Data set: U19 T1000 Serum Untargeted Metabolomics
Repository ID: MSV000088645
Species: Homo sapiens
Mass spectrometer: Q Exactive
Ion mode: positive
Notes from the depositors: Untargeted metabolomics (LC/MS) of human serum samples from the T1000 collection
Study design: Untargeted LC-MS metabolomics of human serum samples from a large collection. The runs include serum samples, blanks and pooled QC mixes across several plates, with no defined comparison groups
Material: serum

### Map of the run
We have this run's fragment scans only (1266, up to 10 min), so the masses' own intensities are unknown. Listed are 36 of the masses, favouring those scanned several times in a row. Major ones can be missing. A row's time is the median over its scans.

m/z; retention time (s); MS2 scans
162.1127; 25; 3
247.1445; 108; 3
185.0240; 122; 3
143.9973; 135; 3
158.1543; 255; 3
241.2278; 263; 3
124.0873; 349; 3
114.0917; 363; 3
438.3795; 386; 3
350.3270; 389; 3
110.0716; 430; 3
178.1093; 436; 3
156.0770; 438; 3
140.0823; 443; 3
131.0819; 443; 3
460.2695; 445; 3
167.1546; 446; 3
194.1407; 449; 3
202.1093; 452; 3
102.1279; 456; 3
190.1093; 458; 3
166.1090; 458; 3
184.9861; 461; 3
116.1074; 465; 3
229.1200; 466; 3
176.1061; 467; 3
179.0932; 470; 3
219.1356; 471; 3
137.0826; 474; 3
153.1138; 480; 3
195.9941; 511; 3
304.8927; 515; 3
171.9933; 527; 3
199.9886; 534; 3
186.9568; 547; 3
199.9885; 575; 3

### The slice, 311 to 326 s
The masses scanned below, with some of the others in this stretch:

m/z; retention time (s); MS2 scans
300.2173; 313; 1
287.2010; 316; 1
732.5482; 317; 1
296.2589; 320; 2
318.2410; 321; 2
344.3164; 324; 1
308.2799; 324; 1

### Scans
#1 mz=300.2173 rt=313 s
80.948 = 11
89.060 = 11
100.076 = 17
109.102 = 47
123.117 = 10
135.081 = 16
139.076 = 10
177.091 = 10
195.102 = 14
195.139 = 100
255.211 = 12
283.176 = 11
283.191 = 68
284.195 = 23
C16H30NO4+; most likely C16H26O4 as [M+NH4]+. No structure assigned. Confidence 0.96.
Peak formulas, by exact mass: 283.191: C16H27O4+ (NH3 lost) | 195.139: C12H19O2+ | 139.076: C8H11O2+ | 135.081: C9H11O+ | 123.117: C9H15+ | 109.102: C8H13+

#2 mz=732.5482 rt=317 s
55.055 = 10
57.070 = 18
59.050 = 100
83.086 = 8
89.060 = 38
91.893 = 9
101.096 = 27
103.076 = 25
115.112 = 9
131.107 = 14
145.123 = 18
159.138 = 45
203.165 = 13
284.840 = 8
C36H78NO13+; most likely C36H74O13 as [M+NH4]+. No structure assigned. Confidence 0.90.
Peak formulas, by exact mass: 203.165: C11H23O3+ | 159.138: C9H19O2+ | 145.123: C8H17O2+ | 131.107: C7H15O2+ | 115.112: C7H15O+ | 103.076: C5H11O2+ | 101.096: C6H13O+ | 89.060: C4H9O2+ | 83.086: C6H11+ | 59.050: C3H7O+ | 57.070: C4H9+ | 55.055: C4H7+

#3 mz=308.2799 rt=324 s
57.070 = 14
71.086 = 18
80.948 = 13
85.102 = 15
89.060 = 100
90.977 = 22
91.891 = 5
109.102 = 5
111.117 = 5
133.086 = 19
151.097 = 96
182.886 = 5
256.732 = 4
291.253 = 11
C16H38NO4+; most likely C16H34O4 as [M+NH4]+. No structure assigned. Confidence 0.96.
Chance of each structure for C16H34O4 [M+NH4]+: 2-[2-(2-decoxyethoxy)ethoxy]ethanol, CCCCCCCCCCOCCOCCOCCO 0.49 | 2-[2-[2-(8-methylnonoxy)ethoxy]ethoxy]ethanol, CC(C)CCCCCCCOCCOCCOCCO 0.14 | 2-[2-[2-(3-methylnonoxy)ethoxy]ethoxy]ethanol, CCCCCCC(C)CCOCCOCCOCCO 0.06 | 2-[2-[2-(7-methylnonoxy)ethoxy]ethoxy]ethanol, CCC(C)CCCCCCOCCOCCOCCO 0.04 | not listed 0.27
Peak formulas, by exact mass: 291.253: C16H35O4+ (NH3 lost) | 151.097: C6H15O4+ | 111.117: C8H15+ | 109.102: C8H13+ | 85.102: C6H13+ | 71.086: C5H11+ | 57.070: C4H9+

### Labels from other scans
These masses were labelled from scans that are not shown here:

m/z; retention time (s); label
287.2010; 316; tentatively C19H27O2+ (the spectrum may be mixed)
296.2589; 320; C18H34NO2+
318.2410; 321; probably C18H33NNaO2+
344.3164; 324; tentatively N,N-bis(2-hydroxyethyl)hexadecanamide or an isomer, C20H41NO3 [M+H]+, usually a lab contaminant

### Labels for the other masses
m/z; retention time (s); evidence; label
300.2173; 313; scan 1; probably C16H26O4 [M+NH4]+
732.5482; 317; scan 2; probably C36H74O13 [M+NH4]+
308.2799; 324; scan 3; probably C16H34O4 [M+NH4]+